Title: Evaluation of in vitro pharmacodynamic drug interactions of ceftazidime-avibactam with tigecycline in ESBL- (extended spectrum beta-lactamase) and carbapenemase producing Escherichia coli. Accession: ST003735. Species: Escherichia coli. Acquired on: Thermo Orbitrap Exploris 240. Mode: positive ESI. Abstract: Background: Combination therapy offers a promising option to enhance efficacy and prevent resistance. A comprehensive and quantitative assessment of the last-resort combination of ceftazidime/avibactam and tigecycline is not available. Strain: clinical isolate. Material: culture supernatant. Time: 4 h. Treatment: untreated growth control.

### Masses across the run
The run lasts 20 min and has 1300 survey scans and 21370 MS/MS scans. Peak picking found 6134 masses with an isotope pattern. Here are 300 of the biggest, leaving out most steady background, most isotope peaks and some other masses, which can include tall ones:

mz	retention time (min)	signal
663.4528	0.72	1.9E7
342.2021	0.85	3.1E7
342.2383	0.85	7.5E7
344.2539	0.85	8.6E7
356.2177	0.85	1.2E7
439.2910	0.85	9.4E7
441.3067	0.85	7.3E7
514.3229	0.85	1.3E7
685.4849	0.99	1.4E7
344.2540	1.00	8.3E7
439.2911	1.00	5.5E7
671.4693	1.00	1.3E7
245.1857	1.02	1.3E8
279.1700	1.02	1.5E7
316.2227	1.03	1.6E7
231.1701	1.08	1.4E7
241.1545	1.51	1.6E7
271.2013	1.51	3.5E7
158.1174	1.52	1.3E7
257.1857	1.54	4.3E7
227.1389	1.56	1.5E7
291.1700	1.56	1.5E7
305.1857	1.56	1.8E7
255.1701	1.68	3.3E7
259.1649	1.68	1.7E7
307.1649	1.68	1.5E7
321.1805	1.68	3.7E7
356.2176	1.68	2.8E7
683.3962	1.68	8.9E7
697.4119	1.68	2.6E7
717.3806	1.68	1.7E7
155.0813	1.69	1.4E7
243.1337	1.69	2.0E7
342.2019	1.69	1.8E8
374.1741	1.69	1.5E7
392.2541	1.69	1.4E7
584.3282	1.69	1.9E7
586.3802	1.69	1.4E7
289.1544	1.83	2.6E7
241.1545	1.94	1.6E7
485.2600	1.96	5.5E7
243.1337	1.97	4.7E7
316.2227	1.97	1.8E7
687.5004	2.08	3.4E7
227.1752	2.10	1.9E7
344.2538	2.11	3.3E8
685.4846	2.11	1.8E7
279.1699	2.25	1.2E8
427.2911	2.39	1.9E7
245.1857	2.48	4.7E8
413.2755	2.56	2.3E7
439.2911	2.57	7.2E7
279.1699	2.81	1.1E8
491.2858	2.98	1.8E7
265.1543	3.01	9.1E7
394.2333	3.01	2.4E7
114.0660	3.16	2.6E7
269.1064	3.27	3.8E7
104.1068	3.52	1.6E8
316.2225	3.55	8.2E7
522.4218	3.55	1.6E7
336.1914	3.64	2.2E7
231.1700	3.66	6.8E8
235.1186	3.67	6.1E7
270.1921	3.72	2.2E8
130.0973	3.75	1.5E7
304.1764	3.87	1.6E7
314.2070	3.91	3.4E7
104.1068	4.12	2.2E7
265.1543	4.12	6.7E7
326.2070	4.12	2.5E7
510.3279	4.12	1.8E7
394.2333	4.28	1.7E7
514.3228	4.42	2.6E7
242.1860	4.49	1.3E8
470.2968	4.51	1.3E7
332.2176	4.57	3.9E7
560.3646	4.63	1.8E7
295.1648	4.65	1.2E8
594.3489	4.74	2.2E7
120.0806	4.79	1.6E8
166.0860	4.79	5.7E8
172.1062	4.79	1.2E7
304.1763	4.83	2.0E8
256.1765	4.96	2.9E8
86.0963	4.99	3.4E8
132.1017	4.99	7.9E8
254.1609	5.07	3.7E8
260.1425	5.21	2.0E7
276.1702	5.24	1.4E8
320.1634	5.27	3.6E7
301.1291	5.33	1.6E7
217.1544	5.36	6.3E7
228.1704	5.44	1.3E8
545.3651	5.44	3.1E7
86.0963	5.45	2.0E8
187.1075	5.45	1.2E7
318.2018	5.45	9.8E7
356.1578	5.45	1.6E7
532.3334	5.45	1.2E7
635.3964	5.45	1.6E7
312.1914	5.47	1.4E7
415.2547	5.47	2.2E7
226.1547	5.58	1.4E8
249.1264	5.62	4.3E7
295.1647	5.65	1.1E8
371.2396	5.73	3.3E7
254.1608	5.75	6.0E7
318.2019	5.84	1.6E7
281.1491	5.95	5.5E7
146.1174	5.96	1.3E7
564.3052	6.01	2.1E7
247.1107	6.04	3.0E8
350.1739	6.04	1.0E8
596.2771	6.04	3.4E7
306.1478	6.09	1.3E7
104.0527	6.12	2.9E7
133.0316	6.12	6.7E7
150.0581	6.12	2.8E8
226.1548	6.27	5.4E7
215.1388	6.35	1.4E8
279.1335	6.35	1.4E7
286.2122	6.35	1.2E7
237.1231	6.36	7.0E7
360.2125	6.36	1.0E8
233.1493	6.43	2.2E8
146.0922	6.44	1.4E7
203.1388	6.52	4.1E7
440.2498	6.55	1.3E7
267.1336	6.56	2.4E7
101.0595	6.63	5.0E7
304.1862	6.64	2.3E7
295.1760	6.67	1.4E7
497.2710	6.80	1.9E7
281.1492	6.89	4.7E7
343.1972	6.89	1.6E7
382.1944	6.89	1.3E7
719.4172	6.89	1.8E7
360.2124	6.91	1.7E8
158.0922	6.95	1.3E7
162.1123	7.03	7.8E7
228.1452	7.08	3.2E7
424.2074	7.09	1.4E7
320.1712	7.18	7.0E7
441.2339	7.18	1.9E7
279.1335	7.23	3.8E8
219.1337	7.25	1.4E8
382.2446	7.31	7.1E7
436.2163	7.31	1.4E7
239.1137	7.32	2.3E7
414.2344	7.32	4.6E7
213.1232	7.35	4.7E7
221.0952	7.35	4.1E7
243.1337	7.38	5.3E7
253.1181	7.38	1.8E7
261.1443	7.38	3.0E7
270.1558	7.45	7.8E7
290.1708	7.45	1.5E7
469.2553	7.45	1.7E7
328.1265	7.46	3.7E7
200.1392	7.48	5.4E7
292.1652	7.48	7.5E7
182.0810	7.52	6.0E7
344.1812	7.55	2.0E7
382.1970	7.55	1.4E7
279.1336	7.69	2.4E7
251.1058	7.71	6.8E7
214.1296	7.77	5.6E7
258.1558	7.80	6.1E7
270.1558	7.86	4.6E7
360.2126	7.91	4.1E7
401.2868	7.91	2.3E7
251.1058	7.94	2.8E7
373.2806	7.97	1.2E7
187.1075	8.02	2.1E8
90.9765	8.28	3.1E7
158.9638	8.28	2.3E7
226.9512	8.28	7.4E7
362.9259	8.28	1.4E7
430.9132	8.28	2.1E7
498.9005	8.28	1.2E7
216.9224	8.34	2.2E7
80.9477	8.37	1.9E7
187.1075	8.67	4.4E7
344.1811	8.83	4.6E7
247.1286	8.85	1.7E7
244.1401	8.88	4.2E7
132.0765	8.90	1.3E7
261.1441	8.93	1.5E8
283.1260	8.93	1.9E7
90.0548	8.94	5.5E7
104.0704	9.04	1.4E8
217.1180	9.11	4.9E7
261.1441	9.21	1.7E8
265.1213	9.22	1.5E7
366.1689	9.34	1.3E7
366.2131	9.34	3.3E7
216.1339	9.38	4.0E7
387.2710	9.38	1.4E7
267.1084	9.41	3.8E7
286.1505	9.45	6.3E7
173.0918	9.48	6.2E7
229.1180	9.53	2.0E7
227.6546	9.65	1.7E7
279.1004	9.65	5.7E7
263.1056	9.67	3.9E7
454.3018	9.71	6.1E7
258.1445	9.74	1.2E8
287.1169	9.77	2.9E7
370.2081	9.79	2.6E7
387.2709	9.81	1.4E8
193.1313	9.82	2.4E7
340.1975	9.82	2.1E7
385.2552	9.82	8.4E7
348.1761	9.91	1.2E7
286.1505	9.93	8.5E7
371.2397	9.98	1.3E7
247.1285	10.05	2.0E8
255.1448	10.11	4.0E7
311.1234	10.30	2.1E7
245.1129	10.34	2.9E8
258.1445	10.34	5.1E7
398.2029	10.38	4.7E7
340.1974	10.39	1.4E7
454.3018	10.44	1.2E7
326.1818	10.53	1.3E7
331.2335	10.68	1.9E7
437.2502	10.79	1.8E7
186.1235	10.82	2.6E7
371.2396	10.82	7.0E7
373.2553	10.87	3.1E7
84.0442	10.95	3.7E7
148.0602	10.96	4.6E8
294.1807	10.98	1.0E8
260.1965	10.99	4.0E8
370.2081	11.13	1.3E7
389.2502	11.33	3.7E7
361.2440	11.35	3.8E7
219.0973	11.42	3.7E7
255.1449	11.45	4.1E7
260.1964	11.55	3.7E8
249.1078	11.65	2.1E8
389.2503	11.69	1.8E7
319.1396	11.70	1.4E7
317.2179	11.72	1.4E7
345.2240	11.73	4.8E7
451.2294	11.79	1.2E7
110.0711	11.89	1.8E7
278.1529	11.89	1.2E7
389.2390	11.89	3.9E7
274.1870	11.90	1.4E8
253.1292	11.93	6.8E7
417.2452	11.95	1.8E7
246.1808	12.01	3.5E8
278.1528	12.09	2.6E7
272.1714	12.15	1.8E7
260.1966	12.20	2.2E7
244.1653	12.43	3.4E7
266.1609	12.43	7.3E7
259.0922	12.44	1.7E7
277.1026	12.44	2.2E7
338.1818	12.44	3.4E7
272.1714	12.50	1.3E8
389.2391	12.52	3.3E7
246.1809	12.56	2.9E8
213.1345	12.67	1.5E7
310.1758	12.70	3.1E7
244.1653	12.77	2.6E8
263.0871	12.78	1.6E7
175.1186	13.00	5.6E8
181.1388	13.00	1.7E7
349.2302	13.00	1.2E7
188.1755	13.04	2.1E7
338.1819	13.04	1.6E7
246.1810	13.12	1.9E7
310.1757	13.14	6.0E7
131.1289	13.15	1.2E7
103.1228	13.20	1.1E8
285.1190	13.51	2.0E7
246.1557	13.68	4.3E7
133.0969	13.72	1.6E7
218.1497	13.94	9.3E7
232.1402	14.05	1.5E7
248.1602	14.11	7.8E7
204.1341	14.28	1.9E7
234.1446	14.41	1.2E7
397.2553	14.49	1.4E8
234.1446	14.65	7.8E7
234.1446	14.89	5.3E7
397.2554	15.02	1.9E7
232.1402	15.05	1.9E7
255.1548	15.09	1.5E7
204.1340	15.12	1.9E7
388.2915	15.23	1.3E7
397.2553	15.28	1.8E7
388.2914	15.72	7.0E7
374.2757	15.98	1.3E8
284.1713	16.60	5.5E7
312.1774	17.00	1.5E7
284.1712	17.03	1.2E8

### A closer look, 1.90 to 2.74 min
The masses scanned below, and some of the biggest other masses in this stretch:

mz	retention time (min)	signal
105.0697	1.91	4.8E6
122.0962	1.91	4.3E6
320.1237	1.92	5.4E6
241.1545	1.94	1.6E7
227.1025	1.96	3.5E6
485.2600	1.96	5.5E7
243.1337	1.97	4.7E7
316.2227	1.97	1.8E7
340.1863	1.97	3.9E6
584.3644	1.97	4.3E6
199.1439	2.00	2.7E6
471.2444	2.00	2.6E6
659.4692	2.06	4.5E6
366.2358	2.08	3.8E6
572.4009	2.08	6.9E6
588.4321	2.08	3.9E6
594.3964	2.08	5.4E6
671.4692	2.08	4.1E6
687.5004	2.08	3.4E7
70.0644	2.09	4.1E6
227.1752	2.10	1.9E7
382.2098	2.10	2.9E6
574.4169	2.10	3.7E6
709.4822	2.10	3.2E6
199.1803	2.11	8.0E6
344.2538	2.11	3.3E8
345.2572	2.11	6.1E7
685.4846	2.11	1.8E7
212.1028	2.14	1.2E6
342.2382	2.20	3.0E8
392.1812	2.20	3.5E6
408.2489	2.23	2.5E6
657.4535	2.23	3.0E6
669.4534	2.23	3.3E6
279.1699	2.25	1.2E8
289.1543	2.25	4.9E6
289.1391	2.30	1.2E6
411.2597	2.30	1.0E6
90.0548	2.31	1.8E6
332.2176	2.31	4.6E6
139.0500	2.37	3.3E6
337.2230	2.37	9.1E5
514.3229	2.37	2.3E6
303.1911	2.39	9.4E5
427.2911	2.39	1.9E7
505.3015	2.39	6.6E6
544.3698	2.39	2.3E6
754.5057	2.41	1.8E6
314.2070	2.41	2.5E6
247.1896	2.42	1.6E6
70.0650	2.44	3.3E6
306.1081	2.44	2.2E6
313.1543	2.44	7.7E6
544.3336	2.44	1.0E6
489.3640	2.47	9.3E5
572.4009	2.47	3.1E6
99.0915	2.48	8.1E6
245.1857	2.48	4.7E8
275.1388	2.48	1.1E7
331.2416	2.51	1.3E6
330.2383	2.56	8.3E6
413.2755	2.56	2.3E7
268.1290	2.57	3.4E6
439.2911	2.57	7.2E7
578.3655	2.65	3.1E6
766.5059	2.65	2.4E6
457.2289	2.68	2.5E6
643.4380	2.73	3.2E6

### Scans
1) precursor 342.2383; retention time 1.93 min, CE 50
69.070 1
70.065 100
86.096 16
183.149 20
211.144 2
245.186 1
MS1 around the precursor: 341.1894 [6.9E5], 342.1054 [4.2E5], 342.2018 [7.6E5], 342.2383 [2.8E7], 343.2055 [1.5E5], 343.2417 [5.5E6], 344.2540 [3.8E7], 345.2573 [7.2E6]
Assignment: [M+H]+ of C17H31N3O4; a weak lead is diprotin A, CCC(C)C(N)C(=O)N1CCCC1C(=O)NC(C(=O)O)C(C)CC or something close to it. Estimated probability 0.60.
Peak assignments: 183.149 = C10H19N2O+ | 86.096 = C5H12N+ | 70.065 = C4H8N+

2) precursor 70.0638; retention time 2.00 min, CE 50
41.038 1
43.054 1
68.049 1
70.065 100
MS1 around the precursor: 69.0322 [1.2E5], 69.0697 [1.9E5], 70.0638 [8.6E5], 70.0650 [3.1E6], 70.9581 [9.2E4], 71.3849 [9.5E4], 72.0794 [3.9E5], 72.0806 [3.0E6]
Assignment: Tentative composition C4H8N+. Estimated probability 0.88.
Peak assignments: 70.065 = C4H8N+ precursor | 43.054 = C3H7+ | 41.038 = C3H5+

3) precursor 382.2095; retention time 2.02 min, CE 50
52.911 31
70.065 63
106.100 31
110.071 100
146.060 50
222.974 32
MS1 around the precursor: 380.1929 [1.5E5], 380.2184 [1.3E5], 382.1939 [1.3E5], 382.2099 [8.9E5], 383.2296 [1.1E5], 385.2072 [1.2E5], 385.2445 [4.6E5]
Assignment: [M+K]+ of C17H33N3O4; a weak lead is Leu-Ile-Val, CCC(C)C(NC(=O)C(N)CC(C)C)C(=O)NC(C(=O)O)C(C)C or something close to it. Another ion of the same compound would help confirm this. Estimated probability 0.51.
Peak assignments: 146.060 = C9H8NO+ | 110.071 = C5H8N3+ | 70.065 = C4H8N+

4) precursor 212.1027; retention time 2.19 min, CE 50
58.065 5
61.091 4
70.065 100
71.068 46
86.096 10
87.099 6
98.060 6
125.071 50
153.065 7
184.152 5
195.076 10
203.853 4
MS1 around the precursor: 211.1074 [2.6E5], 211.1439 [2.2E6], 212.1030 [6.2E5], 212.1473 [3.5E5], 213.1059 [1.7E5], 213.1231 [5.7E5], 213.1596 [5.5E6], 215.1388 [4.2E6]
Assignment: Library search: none. No confident formula. Small ions: 153.065 C7H9N2O2+, 125.071 C6H9N2O+, 98.060 C5H8NO+, 86.096 C5H12N+, 70.065 C4H8N+, 58.065 C3H8N+.

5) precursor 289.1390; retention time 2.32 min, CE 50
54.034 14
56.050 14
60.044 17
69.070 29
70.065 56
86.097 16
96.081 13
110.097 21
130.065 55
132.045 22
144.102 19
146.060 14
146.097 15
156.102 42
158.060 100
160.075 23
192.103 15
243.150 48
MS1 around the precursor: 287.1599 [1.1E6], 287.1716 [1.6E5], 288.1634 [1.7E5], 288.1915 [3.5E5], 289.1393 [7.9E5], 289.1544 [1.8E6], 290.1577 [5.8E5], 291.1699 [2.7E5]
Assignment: Tentative composition C12H21N2O6+. This spectrum alone may not be enough to confirm it. Estimated probability 0.78. The spectrum may be mixed.
Peak assignments: 192.103 = C11H14NO2+ | 160.075 = C10H10NO+ | 158.060 = C10H8NO+ | 156.102 = C8H14NO2+ | 146.097 = C10H12N+ | 146.060 = C9H8NO+ | 144.102 = C7H14NO2+ | 132.045 = C8H6NO+ | 130.065 = C9H8N+ | 110.097 = C7H12N+ | 96.081 = C6H10N+ | 86.097 = C5H12N+ | 70.065 = C4H8N+ | 69.070 = C5H9+ | 60.044 = C2H6NO+ | 56.050 = C3H6N+ | 54.034 = C3H4N+

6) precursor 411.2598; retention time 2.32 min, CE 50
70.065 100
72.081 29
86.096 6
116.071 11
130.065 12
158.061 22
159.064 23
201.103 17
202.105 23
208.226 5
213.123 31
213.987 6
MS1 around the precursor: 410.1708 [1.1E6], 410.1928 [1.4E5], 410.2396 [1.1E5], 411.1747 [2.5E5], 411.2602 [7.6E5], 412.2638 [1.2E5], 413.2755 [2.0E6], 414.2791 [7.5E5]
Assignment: [M+H]+ of C20H34N4O5; a weak lead is CC(C)C(N)C(=O)NC(C(=O)N1CCCC1C(=O)N1CCCC1C(=O)O)C(C)C or something close to it. Estimated probability 0.64. Likely class: Polypeptides.
Peak assignments: 213.123 = C10H17N2O3+ | 201.103 = C12H13N2O+ | 158.061 = C10H8NO+ | 130.065 = C9H8N+ | 116.071 = C5H10NO2+ | 86.096 = C5H12N+ | 72.081 = C4H10N+ | 70.065 = C4H8N+

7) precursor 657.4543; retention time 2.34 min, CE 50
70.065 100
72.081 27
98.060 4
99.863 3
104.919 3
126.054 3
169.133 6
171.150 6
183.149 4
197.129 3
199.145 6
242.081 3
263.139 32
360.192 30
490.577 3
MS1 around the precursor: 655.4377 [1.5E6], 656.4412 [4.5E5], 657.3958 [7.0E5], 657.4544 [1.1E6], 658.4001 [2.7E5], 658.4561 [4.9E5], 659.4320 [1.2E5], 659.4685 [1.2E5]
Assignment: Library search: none. Tentative formulas, best first: C32H61N6O8+ 0.44. Small ions: 169.133 C9H17N2O+, 72.081 C4H10N+, 70.065 C4H8N+.

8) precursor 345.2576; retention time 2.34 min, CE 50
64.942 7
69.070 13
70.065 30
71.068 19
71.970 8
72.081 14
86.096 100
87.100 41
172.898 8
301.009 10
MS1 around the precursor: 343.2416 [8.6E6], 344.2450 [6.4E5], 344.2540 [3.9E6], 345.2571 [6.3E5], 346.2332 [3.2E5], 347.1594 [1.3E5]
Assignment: [M+H]+ of C17H33N3O4; a weak lead is Leu-Ile-Val, CCC(C)C(NC(=O)C(N)CC(C)C)C(=O)NC(C(=O)O)C(C)C or something close to it. What was isolated is the M+1 isotope of that ion. Estimated probability 0.51.

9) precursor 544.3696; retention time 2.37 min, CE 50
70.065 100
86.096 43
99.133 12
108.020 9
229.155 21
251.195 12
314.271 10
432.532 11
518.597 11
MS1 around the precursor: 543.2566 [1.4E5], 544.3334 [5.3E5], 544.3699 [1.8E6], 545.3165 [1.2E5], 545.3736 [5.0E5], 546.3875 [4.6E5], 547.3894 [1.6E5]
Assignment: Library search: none. No confident formula. Small ions: 86.096 C5H12N+, 70.065 C4H8N+.

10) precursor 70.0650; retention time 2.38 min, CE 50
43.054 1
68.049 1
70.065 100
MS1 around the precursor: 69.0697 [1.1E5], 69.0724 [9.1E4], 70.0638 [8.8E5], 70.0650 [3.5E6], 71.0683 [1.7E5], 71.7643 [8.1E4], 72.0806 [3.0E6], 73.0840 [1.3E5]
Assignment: The ion is C4H8N+. Estimated probability 0.99.
Peak assignments: 70.065 = C4H8N+ precursor | 43.054 = C3H7+

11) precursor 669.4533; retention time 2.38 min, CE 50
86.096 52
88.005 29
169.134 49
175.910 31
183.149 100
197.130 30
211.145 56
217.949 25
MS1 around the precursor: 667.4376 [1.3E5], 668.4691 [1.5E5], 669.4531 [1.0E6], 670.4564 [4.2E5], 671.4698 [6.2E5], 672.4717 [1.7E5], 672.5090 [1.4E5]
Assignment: Tentative composition C33H61N6O8+. Estimated probability 0.72.
Peak assignments: 211.145 = C11H19N2O2+ | 183.149 = C10H19N2O+ | 86.096 = C5H12N+

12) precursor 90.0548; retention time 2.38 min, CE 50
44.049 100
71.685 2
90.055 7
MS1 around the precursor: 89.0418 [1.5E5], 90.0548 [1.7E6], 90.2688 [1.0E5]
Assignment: Ion C3H8NO2+, likely [M+H]+ of C3H7NO2; structure open. This scan alone may not settle the call. Estimated probability 0.78.
Peak assignments: 90.055 = C3H8NO2+ precursor | 44.049 = C2H6N+
Chance of each structure for C3H7NO2 [M+H]+: Alanine, CC(N)C(=O)O 0.31 | beta-Alanine, NCCC(=O)O 0.03 | Sarcosine, CNCC(=O)O 0.03 | none of these 0.63

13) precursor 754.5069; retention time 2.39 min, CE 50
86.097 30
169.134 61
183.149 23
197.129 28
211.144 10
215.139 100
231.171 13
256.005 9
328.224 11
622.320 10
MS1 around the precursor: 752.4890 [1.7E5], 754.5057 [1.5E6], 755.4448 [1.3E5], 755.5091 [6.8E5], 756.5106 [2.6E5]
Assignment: Tentative composition C37H68N7O9+. Estimated probability 0.57.
Peak assignments: 215.139 = C10H19N2O3+ | 211.144 = C11H19N2O2+ | 183.149 = C10H19N2O+ | 169.134 = C9H17N2O+ | 86.097 = C5H12N+

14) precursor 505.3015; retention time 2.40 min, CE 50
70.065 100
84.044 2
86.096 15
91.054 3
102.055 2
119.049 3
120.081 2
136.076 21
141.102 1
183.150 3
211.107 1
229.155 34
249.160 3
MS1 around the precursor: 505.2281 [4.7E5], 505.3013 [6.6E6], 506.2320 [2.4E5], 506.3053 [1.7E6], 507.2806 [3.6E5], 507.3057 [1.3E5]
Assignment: [M+H]+ of C26H40N4O6; a weak lead is CCC(C)C(NC(=O)C1CCCN1C(=O)C(NC(=O)C(N)Cc1ccc(O)cc1)C(C)CC)C(=O)O or something close to it. Estimated probability 0.52.
Peak assignments: 229.155 = C11H21N2O3+ | 136.076 = C8H10NO+ | 86.096 = C5H12N+ | 70.065 = C4H8N+

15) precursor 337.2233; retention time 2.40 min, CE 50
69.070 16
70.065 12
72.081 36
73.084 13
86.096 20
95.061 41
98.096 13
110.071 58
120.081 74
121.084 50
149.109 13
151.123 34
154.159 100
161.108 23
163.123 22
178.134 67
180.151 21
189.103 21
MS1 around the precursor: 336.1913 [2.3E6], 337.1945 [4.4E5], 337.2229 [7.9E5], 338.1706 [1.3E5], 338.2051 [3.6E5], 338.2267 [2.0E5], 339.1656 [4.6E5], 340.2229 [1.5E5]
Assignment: Tentative composition C17H29N4O3+. Estimated probability 0.63.
Peak assignments: 189.103 = C11H13N2O+ | 178.134 = C10H16N3+ | 163.123 = C10H15N2+ | 154.159 = C10H20N+ | 151.123 = C9H15N2+ | 120.081 = C8H10N+ | 110.071 = C5H8N3+ | 98.096 = C6H12N+ | 95.061 = C5H7N2+ | 86.096 = C5H12N+ | 72.081 = C4H10N+ | 70.065 = C4H8N+ | 69.070 = C5H9+

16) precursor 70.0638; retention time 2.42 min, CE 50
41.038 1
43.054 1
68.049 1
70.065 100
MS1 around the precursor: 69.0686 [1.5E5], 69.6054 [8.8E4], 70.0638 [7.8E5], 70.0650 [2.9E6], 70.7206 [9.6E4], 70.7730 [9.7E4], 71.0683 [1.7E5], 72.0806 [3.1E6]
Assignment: Tentative composition C4H8N+. Estimated probability 0.88.
Peak assignments: 70.065 = C4H8N+ precursor | 43.054 = C3H7+ | 41.038 = C3H5+

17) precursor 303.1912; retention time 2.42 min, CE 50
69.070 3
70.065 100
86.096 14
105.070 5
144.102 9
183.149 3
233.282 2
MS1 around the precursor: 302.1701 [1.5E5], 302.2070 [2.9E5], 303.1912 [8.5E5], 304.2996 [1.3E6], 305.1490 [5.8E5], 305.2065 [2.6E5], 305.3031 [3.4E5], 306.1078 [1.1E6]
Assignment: Ion C14H27N2O5+, likely [M+H]+ of C14H26N2O5; structure open. Estimated probability 0.97. Likely class: Carboxylic acids and derivatives.
Peak assignments: 144.102 = C7H14NO2+ | 105.070 = C8H9+ | 86.096 = C5H12N+ | 70.065 = C4H8N+

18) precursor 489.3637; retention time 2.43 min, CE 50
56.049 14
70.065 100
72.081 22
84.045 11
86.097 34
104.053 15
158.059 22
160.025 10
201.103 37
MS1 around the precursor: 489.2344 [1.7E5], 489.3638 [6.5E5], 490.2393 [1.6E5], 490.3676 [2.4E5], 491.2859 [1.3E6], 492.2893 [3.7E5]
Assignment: Tentative composition C24H49N4O6+. Another ion of the same compound would help confirm this. Estimated probability 0.64.
Peak assignments: 201.103 = C12H13N2O+ | 158.059 = C10H8NO+ | 86.097 = C5H12N+ | 72.081 = C4H10N+ | 70.065 = C4H8N+ | 56.049 = C3H6N+

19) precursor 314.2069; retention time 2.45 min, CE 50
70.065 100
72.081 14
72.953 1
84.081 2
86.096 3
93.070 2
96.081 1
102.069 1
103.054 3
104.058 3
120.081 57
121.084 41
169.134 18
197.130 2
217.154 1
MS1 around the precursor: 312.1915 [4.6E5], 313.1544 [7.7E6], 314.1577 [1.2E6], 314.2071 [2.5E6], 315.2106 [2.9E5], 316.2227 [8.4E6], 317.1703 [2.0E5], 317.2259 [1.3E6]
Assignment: [M+H]+ of C15H27N3O4; a weak lead is Pro-Val-Val, CC(C)C(NC(=O)C(NC(=O)C1CCCN1)C(C)C)C(=O)O or something close to it. Estimated probability 0.65.
Peak assignments: 169.134 = C9H17N2O+ | 120.081 = C8H10N+ | 72.081 = C4H10N+ | 70.065 = C4H8N+

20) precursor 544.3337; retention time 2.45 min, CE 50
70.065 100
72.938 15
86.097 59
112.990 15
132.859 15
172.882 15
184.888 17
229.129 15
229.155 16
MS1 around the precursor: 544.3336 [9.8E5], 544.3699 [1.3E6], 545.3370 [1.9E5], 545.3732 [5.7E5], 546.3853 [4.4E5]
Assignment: Tentative composition C25H46N5O8+. Estimated probability 0.70. The spectrum may be mixed.
Peak assignments: 229.155 = C11H21N2O3+ | 229.129 = C9H17N4O3+ | 86.097 = C5H12N+ | 70.065 = C4H8N+

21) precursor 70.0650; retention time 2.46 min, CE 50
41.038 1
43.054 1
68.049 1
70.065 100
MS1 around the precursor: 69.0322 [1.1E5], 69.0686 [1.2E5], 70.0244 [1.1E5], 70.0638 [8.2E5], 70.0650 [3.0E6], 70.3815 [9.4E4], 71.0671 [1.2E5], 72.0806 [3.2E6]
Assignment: The ion is C4H8N+. Estimated probability 0.99.
Peak assignments: 70.065 = C4H8N+ precursor | 43.054 = C3H7+ | 41.038 = C3H5+

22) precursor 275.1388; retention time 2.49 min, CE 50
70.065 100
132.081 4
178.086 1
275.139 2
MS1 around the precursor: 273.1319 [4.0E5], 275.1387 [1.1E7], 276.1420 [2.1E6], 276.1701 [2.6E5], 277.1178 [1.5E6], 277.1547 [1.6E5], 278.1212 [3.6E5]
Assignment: Ion C15H19N2O3+, likely [M+H]+ of C15H18N2O3; structure open. Estimated probability 0.97.
Peak assignments: 275.139 = C15H19N2O3+ precursor | 132.081 = C9H10N+ | 70.065 = C4H8N+
Chance of each structure for C15H18N2O3 [M+H]+: O=C(O)C1Cc2ccccc2CN1C(=O)C1CCCN1 0.32 | O=C(NC1(C(=O)O)Cc2ccccc2C1)C1CCCN1 (in silico) 0.05 | O=C(O)C1c2ccccc2CCN1C(=O)C1CCCN1 0.04 | none of these 0.59

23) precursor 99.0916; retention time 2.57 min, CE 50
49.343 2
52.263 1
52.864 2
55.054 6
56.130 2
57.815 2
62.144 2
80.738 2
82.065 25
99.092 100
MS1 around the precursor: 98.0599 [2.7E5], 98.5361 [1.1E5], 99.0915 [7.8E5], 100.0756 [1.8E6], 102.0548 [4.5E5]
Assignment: The ion is C5H11N2+. Estimated probability 1.00.
Peak assignments: 99.092 = C5H11N2+ precursor | 82.065 = C5H8N+ | 55.054 = C4H7+
Chance of each structure for C5H10N2 [M+H]+: 5-aminopentanenitrile, N#CCCCCN 0.44 | none of these 0.56

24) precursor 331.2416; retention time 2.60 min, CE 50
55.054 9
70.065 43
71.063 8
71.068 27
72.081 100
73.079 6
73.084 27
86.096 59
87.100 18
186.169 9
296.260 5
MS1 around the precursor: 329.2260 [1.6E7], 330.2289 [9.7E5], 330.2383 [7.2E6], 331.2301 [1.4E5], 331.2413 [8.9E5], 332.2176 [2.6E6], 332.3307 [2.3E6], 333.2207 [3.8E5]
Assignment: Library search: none. No confident formula. Small ions: 86.096 C5H12N+, 72.081 C4H10N+, 70.065 C4H8N+, 55.054 C4H7+.

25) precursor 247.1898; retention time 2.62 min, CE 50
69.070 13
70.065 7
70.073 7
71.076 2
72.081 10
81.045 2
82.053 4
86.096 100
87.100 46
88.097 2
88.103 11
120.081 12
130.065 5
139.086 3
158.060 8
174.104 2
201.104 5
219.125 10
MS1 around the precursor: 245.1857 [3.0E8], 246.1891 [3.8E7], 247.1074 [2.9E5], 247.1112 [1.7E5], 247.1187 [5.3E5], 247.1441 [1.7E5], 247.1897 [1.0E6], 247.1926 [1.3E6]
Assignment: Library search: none. No confident formula. Small ions: 120.081 C8H10N+, 86.096 C5H12N+, 72.081 C4H10N+, 70.065 C4H8N+, 69.070 C5H9+. The spectrum may be mixed.

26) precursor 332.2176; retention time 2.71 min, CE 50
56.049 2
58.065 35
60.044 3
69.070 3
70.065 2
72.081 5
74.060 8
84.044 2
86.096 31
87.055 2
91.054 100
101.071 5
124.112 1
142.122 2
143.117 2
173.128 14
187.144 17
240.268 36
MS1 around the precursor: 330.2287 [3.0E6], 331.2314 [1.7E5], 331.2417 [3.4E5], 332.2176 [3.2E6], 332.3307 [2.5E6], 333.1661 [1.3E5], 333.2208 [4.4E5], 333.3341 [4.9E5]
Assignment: Ion C15H30N3O5+, likely [M+H]+ of C15H29N3O5; structure open. This scan alone may not settle the call. Estimated probability 0.92.
Peak assignments: 187.144 = C9H19N2O2+ | 173.128 = C8H17N2O2+ | 101.071 = C4H9N2O+ | 91.054 = C7H7+ | 86.096 = C5H12N+ | 74.060 = C3H8NO+ | 72.081 = C4H10N+ | 58.065 = C3H8N+
Chance of each structure for C15H29N3O5 [M+H]+: Ile-Thr-Val, CCC(C)C(N)C(=O)NC(C(=O)NC(C(=O)O)C(C)C)C(C)O 0.45 | Leu-Thr-Val, CC(C)CC(N)C(=O)NC(C(=O)NC(C(=O)O)C(C)C)C(C)O 0.07 | none of these 0.48

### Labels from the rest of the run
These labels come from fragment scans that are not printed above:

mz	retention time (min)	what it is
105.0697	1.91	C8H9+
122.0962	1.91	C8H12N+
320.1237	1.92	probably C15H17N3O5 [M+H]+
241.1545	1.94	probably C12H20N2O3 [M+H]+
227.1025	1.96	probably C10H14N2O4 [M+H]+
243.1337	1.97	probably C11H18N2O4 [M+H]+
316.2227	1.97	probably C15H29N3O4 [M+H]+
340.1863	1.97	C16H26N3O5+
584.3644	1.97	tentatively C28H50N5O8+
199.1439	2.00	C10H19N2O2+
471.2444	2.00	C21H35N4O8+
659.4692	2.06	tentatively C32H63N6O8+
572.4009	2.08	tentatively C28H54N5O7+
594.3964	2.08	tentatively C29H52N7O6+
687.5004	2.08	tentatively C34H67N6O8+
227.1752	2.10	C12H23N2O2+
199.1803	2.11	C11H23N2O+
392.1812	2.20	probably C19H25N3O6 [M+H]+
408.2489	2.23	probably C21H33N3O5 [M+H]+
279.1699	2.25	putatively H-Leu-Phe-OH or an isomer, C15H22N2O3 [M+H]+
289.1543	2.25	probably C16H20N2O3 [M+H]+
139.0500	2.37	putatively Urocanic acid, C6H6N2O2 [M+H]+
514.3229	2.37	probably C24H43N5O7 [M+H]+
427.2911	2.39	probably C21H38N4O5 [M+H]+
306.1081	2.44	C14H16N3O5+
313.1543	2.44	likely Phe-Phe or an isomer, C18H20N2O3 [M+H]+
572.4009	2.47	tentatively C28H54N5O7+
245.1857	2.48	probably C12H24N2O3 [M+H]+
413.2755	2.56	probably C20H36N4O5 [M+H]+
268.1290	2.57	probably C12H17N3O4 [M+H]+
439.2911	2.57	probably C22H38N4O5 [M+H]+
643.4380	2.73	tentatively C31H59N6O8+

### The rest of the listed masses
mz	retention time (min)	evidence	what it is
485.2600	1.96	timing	probably [2M+H]+ of the molecule that gives 243.1337 (C11H18N2O4)
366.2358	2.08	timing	probably [M+Na]+ of the molecule that gives 382.2098 (tentatively Leu-Ile-Val or an isomer)
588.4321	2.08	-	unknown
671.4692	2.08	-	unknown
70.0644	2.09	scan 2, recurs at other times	tentatively C4H8N+ (perhaps background, or a peak's tail)
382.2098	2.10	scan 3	tentatively Leu-Ile-Val or an isomer, C17H33N3O4 [M+K]+
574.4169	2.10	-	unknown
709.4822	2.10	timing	probably [2M+Na]+ of the molecule that gives 382.2098 (tentatively Leu-Ile-Val or an isomer)
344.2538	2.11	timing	probably [M+H]+ of the molecule that gives 382.2098 (tentatively Leu-Ile-Val or an isomer)
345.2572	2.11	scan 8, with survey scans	probably an isotope peak of 344.2538
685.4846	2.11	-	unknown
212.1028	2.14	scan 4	unknown
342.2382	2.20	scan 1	tentatively diprotin A or an isomer, C17H31N3O4 [M+H]+
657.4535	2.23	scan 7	unknown
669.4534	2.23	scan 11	tentatively C33H61N6O8+
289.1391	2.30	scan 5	tentatively C12H21N2O6+ (the spectrum may be mixed)
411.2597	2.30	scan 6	tentatively CC(C)C(N)C(=O)NC(C(=O)N1CCCC1C(=O)N1CCCC1C(=O)O)C(C)C or an isomer, C20H34N4O5 [M+H]+
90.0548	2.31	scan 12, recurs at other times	probably C3H7NO2 [M+H]+ (perhaps background, or a peak's tail)
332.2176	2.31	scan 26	probably C15H29N3O5 [M+H]+
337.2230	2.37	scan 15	tentatively C17H29N4O3+
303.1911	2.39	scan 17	probably C14H26N2O5 [M+H]+
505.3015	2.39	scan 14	tentatively CCC(C)C(NC(=O)C1CCCN1C(=O)C(NC(=O)C(N)Cc1ccc(O)cc1)C(C)CC)C(=O)O or an isomer, C26H40N4O6 [M+H]+
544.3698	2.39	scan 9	unknown
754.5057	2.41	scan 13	tentatively C37H68N7O9+
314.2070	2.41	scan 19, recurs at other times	tentatively Pro-Val-Val or an isomer, C15H27N3O4 [M+H]+ (perhaps background, or a peak's tail)
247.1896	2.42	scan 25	unknown
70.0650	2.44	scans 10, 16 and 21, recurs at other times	C4H8N+ (perhaps background, or a peak's tail)
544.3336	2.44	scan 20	tentatively C25H46N5O8+ (the spectrum may be mixed)
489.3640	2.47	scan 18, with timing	probably [2M+H]+ of the molecule that gives 245.1857 (C12H24N2O3)
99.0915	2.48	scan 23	C5H11N2+
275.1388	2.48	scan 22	probably C15H18N2O3 [M+H]+
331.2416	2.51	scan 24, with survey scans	probably an isotope peak of 330.2383
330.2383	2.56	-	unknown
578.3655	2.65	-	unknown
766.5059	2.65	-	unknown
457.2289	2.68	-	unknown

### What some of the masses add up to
- At 1.97 min, 2 masses probably come from one molecule, C11H18N2O4: 243.1337 [M+H]+ and 485.2600 [2M+H]+.
- At 2.10 min, 4 masses probably come from one molecule, tentatively Leu-Ile-Val or an isomer (C17H33N3O4): 382.2098 [M+K]+, 344.2538 [M+H]+, 366.2358 [M+Na]+ and 709.4822 [2M+Na]+.
- At 2.48 min, 2 masses probably come from one molecule, C12H24N2O3: 245.1857 [M+H]+ and 489.3640 [2M+H]+.